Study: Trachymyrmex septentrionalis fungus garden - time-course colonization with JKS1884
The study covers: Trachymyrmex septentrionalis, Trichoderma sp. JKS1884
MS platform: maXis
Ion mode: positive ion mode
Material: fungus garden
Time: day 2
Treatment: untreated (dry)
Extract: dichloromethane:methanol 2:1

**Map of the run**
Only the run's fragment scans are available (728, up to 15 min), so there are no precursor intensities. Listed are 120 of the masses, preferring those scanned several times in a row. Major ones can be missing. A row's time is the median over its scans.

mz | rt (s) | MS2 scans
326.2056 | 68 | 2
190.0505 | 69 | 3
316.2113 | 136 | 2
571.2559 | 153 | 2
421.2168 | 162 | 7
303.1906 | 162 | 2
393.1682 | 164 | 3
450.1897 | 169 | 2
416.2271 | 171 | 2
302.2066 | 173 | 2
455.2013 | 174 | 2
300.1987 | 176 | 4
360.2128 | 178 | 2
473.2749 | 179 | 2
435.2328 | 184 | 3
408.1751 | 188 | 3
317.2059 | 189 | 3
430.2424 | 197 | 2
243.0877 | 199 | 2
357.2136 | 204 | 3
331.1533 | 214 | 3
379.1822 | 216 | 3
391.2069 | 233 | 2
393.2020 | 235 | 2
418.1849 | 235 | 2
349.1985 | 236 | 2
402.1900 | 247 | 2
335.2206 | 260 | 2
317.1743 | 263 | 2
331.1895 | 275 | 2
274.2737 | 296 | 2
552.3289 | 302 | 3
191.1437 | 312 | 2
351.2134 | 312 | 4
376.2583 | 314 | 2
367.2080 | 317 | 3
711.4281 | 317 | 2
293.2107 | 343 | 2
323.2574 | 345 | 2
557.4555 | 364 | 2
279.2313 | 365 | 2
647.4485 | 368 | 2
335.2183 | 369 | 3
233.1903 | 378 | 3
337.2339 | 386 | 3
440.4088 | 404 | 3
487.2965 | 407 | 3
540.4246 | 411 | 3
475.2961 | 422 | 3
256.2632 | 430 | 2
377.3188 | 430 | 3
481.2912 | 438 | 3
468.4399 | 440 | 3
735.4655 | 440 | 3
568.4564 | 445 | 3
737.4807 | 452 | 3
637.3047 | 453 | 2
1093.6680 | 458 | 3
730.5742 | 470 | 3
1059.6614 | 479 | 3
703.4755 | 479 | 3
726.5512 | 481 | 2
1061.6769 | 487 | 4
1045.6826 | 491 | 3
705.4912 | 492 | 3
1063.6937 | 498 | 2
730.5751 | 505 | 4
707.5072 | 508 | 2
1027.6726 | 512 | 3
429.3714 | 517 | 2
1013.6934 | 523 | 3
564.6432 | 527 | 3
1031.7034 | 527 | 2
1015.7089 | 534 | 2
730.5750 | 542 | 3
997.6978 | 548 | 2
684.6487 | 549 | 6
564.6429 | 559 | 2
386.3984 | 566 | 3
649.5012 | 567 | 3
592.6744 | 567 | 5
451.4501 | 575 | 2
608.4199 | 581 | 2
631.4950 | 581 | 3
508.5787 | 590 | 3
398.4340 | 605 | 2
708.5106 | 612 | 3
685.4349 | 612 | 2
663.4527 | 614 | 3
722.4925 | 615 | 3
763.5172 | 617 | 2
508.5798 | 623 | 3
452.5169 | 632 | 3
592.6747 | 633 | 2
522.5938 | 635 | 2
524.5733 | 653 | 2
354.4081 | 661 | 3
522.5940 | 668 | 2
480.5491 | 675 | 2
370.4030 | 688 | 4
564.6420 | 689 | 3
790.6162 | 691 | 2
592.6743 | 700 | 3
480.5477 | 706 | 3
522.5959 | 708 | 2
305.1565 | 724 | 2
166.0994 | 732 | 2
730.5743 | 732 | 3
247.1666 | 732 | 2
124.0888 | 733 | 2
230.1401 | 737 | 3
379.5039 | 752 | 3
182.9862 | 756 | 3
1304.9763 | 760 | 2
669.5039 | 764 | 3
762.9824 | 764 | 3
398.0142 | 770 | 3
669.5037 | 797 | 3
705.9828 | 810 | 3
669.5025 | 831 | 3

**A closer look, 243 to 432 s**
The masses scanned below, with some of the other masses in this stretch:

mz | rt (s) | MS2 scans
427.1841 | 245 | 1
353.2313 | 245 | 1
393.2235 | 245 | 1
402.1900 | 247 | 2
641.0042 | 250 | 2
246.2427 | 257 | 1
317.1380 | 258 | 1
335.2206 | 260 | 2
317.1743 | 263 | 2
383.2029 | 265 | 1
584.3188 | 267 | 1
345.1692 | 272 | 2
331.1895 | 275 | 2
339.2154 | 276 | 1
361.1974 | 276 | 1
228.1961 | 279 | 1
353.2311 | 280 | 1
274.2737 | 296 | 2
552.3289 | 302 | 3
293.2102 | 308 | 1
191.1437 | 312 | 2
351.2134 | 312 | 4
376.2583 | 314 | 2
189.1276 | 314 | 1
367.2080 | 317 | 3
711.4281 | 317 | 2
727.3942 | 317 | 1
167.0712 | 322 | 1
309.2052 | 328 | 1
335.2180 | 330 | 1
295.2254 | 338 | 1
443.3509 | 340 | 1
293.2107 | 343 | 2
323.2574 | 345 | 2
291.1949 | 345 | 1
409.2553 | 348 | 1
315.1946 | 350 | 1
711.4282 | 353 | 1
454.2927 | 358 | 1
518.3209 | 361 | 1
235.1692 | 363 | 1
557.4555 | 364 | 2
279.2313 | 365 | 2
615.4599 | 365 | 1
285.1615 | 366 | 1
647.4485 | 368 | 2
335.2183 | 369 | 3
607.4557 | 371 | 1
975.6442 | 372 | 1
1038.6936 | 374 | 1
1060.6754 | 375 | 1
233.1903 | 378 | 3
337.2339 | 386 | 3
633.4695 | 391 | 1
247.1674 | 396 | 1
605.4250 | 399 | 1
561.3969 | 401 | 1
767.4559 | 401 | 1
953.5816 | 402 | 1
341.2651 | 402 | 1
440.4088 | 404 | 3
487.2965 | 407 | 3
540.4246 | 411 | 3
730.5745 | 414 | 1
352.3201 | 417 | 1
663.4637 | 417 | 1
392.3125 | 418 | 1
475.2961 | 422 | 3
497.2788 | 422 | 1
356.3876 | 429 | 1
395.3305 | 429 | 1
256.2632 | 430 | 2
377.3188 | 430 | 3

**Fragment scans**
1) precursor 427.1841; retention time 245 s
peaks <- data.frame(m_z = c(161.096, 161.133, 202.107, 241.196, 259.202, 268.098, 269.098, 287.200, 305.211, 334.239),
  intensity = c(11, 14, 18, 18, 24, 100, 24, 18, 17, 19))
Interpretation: Ion formula probably C23H27N2O6+. This scan alone may not settle the call.
Peaks: 161.133: C12H17+ | 202.107: C9H16NO4+ | 268.098: C16H14NO3+ | 269.098: C20H13O+

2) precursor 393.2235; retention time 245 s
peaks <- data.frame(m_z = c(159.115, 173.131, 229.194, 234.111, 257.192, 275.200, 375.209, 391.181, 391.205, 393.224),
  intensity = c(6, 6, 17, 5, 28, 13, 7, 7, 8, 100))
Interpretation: Ion formula probably C20H34NaO6+.
Possible structures for C20H34O6 [M+Na]+ (probability): 6-keto-PGF1a, CCCCCC(O)C=CC1C(O)CC(O)C1CC(=O)CCCCC(=O)O: 10% | TXB2, CCCCCC(O)C=CC1OC(O)CC(O)C1CC=CCCCC(=O)O: 6% | something else: 84%
Peaks: 257.192: C18H25O+ | 393.224: C20H34NaO6+ (precursor)

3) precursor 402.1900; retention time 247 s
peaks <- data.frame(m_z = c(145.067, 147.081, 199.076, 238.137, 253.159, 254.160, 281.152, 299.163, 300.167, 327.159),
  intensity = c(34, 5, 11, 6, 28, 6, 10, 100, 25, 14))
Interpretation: Ion formula probably C22H28NO6+. This scan alone may not settle the call.

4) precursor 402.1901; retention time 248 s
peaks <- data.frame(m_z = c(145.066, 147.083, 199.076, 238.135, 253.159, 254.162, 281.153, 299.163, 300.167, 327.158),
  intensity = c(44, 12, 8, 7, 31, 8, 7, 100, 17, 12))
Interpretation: Ion formula probably C22H28NO6+. This scan alone may not settle the call.

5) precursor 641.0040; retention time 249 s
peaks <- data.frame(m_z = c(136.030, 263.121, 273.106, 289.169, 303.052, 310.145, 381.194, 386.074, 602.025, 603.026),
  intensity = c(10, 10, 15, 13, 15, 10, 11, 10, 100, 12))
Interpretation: Formula: undetermined. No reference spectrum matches.

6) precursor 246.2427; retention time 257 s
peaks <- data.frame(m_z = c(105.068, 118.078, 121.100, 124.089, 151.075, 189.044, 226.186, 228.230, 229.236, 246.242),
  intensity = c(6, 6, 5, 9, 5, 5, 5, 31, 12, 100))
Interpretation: Composition C14H32NO2+; not identified further. This scan alone may not settle the call.

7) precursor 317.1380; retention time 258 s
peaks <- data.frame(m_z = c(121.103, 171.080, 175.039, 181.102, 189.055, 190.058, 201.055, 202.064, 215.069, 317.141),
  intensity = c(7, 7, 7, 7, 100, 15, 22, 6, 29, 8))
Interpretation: Likely formula C18H20O5 ([M+H]+, ion C18H21O5+).
Possible structures for C18H20O5 [M+H]+ (probability): CC1(C(=O)O)CCCC2(C)c3ccc(C(=O)O)cc3C(=O)CC12 (in silico): 15% | something else: 85%
Peaks: 171.080: C12H11O+ | 175.039: C10H7O3+ | 181.102: C14H13+ | 189.055: C11H9O3+ | 201.055: C12H9O3+ | 317.141: C18H21O5+ (precursor)

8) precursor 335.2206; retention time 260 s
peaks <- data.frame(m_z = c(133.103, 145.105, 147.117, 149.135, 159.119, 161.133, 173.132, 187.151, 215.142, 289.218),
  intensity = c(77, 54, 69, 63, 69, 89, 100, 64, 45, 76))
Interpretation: Composition C20H31O4+; not identified further. This scan alone may not settle the call.

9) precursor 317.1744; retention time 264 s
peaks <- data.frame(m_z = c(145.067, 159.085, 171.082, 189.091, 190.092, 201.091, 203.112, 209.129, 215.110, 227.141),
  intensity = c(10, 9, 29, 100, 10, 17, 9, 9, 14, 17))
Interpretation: Likely formula C19H24O4 ([M+H]+, ion C19H25O4+).
Peaks: 171.082: C12H11O+ | 189.091: C12H13O2+

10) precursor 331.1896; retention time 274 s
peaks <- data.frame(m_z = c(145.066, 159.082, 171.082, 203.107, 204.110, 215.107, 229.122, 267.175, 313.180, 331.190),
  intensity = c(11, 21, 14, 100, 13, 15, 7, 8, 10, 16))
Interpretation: [M+H]+ of C20H26O4; probably 15-Hydroxy-7-oxodehydroabietic acid, CC(C)(O)c1ccc2c(c1)C(=O)CC1C(C)(C(=O)O)CCCC21C or a near isomer. Likely class: Prenol lipids.
Possible structures for C20H26O4 [M+H]+ (probability): 15-Hydroxy-7-oxodehydroabietic acid, CC(C)(O)c1ccc2c(c1)C(=O)CC1C(C)(C(=O)O)CCCC21C: 32% | something else: 68%
Peaks: 145.066: C10H9O+ | 159.082: C11H11O+ | 171.082: C12H11O+ | 203.107: C13H15O2+ | 215.107: C14H15O2+ | 267.175: C19H23O+ | 313.180: C20H25O3+ | 331.190: C20H27O4+ (precursor)

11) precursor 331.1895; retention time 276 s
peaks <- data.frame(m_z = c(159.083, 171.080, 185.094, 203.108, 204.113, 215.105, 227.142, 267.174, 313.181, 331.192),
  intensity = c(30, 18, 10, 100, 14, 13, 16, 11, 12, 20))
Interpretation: Likely formula C20H26O4 ([M+H]+, ion C20H27O4+).
Peaks: 171.080: C12H11O+ | 203.108: C13H15O2+ | 313.181: C20H25O3+ | 331.192: C20H27O4+ (precursor)

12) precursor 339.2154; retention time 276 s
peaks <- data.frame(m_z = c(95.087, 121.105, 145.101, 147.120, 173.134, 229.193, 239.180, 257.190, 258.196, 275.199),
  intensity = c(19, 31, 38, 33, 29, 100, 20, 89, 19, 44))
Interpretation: Composition C19H31O5+; not identified further. This scan alone may not settle the call.

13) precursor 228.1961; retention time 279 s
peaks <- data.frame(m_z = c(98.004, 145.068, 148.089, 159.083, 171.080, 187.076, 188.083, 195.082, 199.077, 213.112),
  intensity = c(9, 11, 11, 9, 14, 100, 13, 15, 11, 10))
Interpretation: Ion formula probably C13H26NO2+. This scan alone may not settle the call. Much of the strong signal is not assigned to this ion.

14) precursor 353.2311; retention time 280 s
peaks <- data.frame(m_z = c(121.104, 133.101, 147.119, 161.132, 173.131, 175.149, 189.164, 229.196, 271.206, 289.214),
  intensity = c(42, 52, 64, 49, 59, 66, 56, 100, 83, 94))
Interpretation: Ion formula probably C20H33O5+. Another ion of the same compound would help confirm this.

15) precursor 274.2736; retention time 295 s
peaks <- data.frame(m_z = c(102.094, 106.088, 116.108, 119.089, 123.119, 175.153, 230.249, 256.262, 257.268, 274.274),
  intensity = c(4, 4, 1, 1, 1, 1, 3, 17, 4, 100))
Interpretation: Composition C16H36NO2+; not identified further. This scan alone may not settle the call.

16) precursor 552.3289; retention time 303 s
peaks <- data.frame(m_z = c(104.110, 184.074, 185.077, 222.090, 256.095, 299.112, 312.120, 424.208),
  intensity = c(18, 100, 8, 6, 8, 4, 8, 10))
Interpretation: Likely formula C26H50NO9P ([M+H]+, ion C26H51NO9P+). Likely class: Glycerophospholipids. This scan alone may not settle the call.
Peaks: 184.074: C5H15NO4P+ | 222.090: C8H17NO4P+ | 256.095: C8H19NO6P+ | 312.120: C11H23NO7P+

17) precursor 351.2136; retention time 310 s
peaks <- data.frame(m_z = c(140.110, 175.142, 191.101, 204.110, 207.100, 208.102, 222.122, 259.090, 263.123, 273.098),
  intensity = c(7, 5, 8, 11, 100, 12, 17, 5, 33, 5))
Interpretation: Likely formula C18H32O5 ([M+Na]+, ion C18H32NaO5+). This scan alone may not settle the call.
Peaks: 207.100: C10H16NaO3+

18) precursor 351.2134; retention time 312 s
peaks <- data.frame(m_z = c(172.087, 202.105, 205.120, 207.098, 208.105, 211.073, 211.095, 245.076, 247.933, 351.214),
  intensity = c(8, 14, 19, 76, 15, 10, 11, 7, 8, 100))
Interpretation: Composition C18H32NaO5+; not identified further. This scan alone may not settle the call.

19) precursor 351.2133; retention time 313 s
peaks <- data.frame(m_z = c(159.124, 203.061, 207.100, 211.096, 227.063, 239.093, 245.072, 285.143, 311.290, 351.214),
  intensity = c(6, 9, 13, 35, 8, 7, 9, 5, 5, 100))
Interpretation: Composition C18H32NaO5+; not identified further. This scan alone may not settle the call.

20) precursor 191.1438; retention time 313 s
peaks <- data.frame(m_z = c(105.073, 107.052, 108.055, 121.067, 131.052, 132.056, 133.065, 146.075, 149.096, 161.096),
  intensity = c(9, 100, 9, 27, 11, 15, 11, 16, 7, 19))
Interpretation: Composition C13H19O+; not identified further. This scan alone may not settle the call. Much of the strong signal is not assigned to this ion.

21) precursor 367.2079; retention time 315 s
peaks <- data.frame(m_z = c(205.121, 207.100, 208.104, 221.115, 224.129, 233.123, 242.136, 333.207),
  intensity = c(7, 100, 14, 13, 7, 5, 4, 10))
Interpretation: A weak lead: FA 18:2;O4, C18H32O6, [M+Na]+.
Peaks: 205.121: C11H18NaO2+ | 207.100: C10H16NaO3+ | 221.115: C11H18NaO3+

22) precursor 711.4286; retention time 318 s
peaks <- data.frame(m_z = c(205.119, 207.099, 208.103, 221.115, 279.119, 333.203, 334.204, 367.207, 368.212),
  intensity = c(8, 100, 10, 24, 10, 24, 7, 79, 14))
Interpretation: Appears at about the same time as scan 21, and the two masses fit one molecule, C18H32O6, as [M+Na]+ there and [2M+Na]+ here. So this ion is probably C36H64NaO12+.
Peaks: 207.099: C10H16NaO3+ | 221.115: C11H18NaO3+ | 279.119: C22H15+

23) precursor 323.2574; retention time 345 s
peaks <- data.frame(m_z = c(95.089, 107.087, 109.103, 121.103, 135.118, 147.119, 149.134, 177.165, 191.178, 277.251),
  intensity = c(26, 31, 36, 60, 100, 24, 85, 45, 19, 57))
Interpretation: Composition C20H35O3+; not identified further. This scan alone may not settle the call.

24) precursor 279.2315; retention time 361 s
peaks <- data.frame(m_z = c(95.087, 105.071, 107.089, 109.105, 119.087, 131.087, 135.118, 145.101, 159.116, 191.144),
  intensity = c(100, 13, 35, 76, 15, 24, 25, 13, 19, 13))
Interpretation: Composition C18H31O2+; not identified further. This scan alone may not settle the call. Much of the strong signal is not assigned to this ion.

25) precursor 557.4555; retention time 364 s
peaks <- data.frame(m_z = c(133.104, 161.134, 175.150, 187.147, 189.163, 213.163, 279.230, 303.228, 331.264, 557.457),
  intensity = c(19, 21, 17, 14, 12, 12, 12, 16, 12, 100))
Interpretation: Ion formula probably C36H61O4+.

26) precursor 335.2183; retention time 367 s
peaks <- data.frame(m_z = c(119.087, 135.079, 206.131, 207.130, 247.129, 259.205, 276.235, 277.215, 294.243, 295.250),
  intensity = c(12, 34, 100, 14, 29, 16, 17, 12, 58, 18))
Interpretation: Ion formula probably C18H32NaO4+. This scan alone may not settle the call. Much of the strong signal is not assigned to this ion.

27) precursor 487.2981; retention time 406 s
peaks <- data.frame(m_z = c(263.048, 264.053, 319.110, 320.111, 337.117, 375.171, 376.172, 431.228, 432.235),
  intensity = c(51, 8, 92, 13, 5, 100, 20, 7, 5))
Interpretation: Likely formula C29H43O4P ([M+H]+, ion C29H44O4P+). This scan alone may not settle the call.
Possible structures for C29H43O4P [M+H]+ (probability): CC(C)(C)c1cc2c(c(C(C)(C)C)c1)OP(=O)(O)Oc1c(cc(C(C)(C)C)cc1C(C)(C)C)C2: 43% | CC(C)(C)c1ccc2c(C(C)(C)C)c1Cc1c(C(C)(C)C)ccc(c1C(C)(C)C)OP(=O)(O)O2: 3% | COP1(=O)Oc2c(cc(C(C)(C)C)cc2C(C)(C)C)-c2cc(C(C)(C)C)cc(C(C)(C)C)c2O1: 3% | CC(C)(C)c1cc2c(c(C(C)(C)C)c1)Cc1c(cc(C(C)(C)C)cc1C(C)(C)C)OP(=O)(O)O2: 3% | something else: 48%
Peaks: 263.048: C13H12O4P+ | 319.110: C17H20O4P+

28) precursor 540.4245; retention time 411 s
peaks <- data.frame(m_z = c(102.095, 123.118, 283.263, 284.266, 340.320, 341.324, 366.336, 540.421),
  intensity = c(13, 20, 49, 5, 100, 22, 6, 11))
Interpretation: Ion formula probably C31H58NO6+. This scan alone may not settle the call.

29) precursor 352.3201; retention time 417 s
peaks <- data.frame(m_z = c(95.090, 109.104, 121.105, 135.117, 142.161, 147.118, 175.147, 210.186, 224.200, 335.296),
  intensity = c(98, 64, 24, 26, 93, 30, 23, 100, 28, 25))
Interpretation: Composition C22H42NO2+; not identified further. This scan alone may not settle the call. Much of the strong signal is not assigned to this ion.

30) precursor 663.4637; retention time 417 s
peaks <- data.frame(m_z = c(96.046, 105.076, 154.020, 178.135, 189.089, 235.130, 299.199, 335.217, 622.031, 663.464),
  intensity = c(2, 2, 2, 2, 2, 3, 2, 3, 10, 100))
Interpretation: Ion formula probably C33H68NaO11+. Another ion of the same compound would help confirm this.

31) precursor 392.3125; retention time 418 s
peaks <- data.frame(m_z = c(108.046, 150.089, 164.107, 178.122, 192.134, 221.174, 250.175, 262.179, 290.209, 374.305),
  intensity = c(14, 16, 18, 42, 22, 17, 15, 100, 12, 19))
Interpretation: Precursor loses H2O to 374.305. Low-mass fragments fit 108.046 C6H6NO+. Tentative formulas, best first: C19H42N3O5+ 0.34. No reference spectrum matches.

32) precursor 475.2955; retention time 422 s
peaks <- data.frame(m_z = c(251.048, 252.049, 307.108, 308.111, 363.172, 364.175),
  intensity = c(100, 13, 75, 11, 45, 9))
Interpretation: Likely formula C28H43O4P ([M+H]+, ion C28H44O4P+). Likely class: Organic phosphoric acids and derivatives.
Peaks: 251.048: C12H12O4P+ | 363.172: C20H28O4P+

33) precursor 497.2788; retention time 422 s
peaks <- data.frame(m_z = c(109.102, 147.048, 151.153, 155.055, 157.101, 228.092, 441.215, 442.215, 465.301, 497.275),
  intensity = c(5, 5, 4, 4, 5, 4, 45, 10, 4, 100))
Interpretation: Appears at about the same time as scan 32, and the two masses fit one molecule, C28H43O4P, as [M+H]+ there and [M+Na]+ here. From this scan alone: Low-mass fragments fit 109.102 C8H13+. Formula: undetermined. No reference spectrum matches.

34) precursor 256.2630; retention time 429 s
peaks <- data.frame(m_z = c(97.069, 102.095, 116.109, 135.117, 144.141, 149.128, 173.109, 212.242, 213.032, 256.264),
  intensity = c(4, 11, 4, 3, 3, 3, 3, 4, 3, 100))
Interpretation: Ion formula probably C16H34NO+.

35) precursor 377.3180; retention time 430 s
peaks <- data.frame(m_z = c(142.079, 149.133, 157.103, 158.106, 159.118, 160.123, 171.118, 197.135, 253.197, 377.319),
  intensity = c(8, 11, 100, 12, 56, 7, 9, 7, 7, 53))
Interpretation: Ion formula probably C28H41+.
Peaks: 149.133: C11H17+ | 157.103: C12H13+ | 159.118: C12H15+ | 171.118: C13H15+ | 197.135: C15H17+ | 253.197: C19H25+ | 377.319: C28H41+ (precursor)

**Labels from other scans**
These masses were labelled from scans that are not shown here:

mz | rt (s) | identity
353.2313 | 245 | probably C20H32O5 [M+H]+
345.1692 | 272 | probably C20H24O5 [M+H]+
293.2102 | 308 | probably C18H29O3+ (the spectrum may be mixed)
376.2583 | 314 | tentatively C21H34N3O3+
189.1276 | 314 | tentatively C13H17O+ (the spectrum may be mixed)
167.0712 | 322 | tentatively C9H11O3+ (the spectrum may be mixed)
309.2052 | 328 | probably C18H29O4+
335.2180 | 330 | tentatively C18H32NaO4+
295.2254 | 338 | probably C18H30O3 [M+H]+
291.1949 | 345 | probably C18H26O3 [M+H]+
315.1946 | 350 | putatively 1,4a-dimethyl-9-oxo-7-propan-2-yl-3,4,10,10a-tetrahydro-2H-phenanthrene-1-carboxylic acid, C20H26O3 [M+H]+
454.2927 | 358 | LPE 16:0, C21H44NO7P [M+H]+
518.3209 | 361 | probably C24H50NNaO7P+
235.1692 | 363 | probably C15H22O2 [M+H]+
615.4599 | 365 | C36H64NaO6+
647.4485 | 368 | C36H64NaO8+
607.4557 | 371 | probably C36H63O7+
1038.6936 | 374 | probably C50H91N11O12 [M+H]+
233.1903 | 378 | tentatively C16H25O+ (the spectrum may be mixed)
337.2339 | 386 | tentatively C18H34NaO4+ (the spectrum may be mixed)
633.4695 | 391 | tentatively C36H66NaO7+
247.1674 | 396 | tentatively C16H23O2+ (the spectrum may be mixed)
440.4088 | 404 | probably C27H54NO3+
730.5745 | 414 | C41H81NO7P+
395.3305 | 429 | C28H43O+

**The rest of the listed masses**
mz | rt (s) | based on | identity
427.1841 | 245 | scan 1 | tentatively C23H27N2O6+
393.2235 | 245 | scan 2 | tentatively C20H34NaO6+
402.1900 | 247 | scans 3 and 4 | tentatively C22H28NO6+
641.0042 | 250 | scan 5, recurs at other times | unknown (perhaps background, or a peak's tail)
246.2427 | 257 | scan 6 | probably C14H32NO2+
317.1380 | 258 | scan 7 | probably C18H20O5 [M+H]+
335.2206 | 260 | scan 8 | probably C20H31O4+
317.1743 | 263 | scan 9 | probably C19H24O4 [M+H]+
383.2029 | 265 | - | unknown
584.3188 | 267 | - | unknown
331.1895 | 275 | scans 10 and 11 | likely 15-Hydroxy-7-oxodehydroabietic acid or an isomer, C20H26O4 [M+H]+
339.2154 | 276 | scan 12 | probably C19H31O5+
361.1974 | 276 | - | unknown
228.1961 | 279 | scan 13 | tentatively C13H26NO2+ (the spectrum may be mixed)
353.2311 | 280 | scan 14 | tentatively C20H33O5+
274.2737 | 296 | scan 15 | probably C16H36NO2+
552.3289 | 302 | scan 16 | probably C26H50NO9P [M+H]+
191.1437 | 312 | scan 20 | probably C13H19O+ (the spectrum may be mixed)
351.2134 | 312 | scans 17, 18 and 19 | probably C18H32O5 [M+Na]+
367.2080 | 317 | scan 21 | tentatively FA 18:2;O4, C18H32O6 [M+Na]+
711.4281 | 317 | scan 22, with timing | probably [2M+Na]+ of the molecule that gives 367.2080 (tentatively FA 18:2;O4)
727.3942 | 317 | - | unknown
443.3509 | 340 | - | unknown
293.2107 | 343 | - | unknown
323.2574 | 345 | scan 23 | probably C20H35O3+
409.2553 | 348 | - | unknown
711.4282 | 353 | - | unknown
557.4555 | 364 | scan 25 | tentatively C36H61O4+
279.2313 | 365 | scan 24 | probably C18H31O2+ (the spectrum may be mixed)
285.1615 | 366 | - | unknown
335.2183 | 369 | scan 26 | tentatively C18H32NaO4+ (the spectrum may be mixed)
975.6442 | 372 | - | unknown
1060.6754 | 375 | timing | probably [M+Na]+ of the molecule that gives 1038.6936 (C50H91N11O12)
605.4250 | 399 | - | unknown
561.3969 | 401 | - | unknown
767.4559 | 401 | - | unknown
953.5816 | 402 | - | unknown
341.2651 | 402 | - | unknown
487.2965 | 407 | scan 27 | probably C29H43O4P [M+H]+
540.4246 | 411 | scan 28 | tentatively C31H58NO6+
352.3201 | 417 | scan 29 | probably C22H42NO2+ (the spectrum may be mixed)
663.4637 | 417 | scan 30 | tentatively C33H68NaO11+
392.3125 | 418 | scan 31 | unknown
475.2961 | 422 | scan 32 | probably C28H43O4P [M+H]+
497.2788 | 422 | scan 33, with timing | probably [M+Na]+ of the molecule that gives 475.2961 (C28H43O4P)
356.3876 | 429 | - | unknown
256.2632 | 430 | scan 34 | tentatively C16H34NO+
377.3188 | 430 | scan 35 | tentatively C28H41+

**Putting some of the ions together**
- At 317 s, 2 masses probably come from one molecule, tentatively FA 18:2;O4 (C18H32O6): 367.2080 [M+Na]+ and 711.4281 [2M+Na]+.
- At 374 s, 2 masses probably come from one molecule, C50H91N11O12: 1038.6936 [M+H]+ and 1060.6754 [M+Na]+.
- At 422 s, 2 masses probably come from one molecule, C28H43O4P: 475.2961 [M+H]+ and 497.2788 [M+Na]+.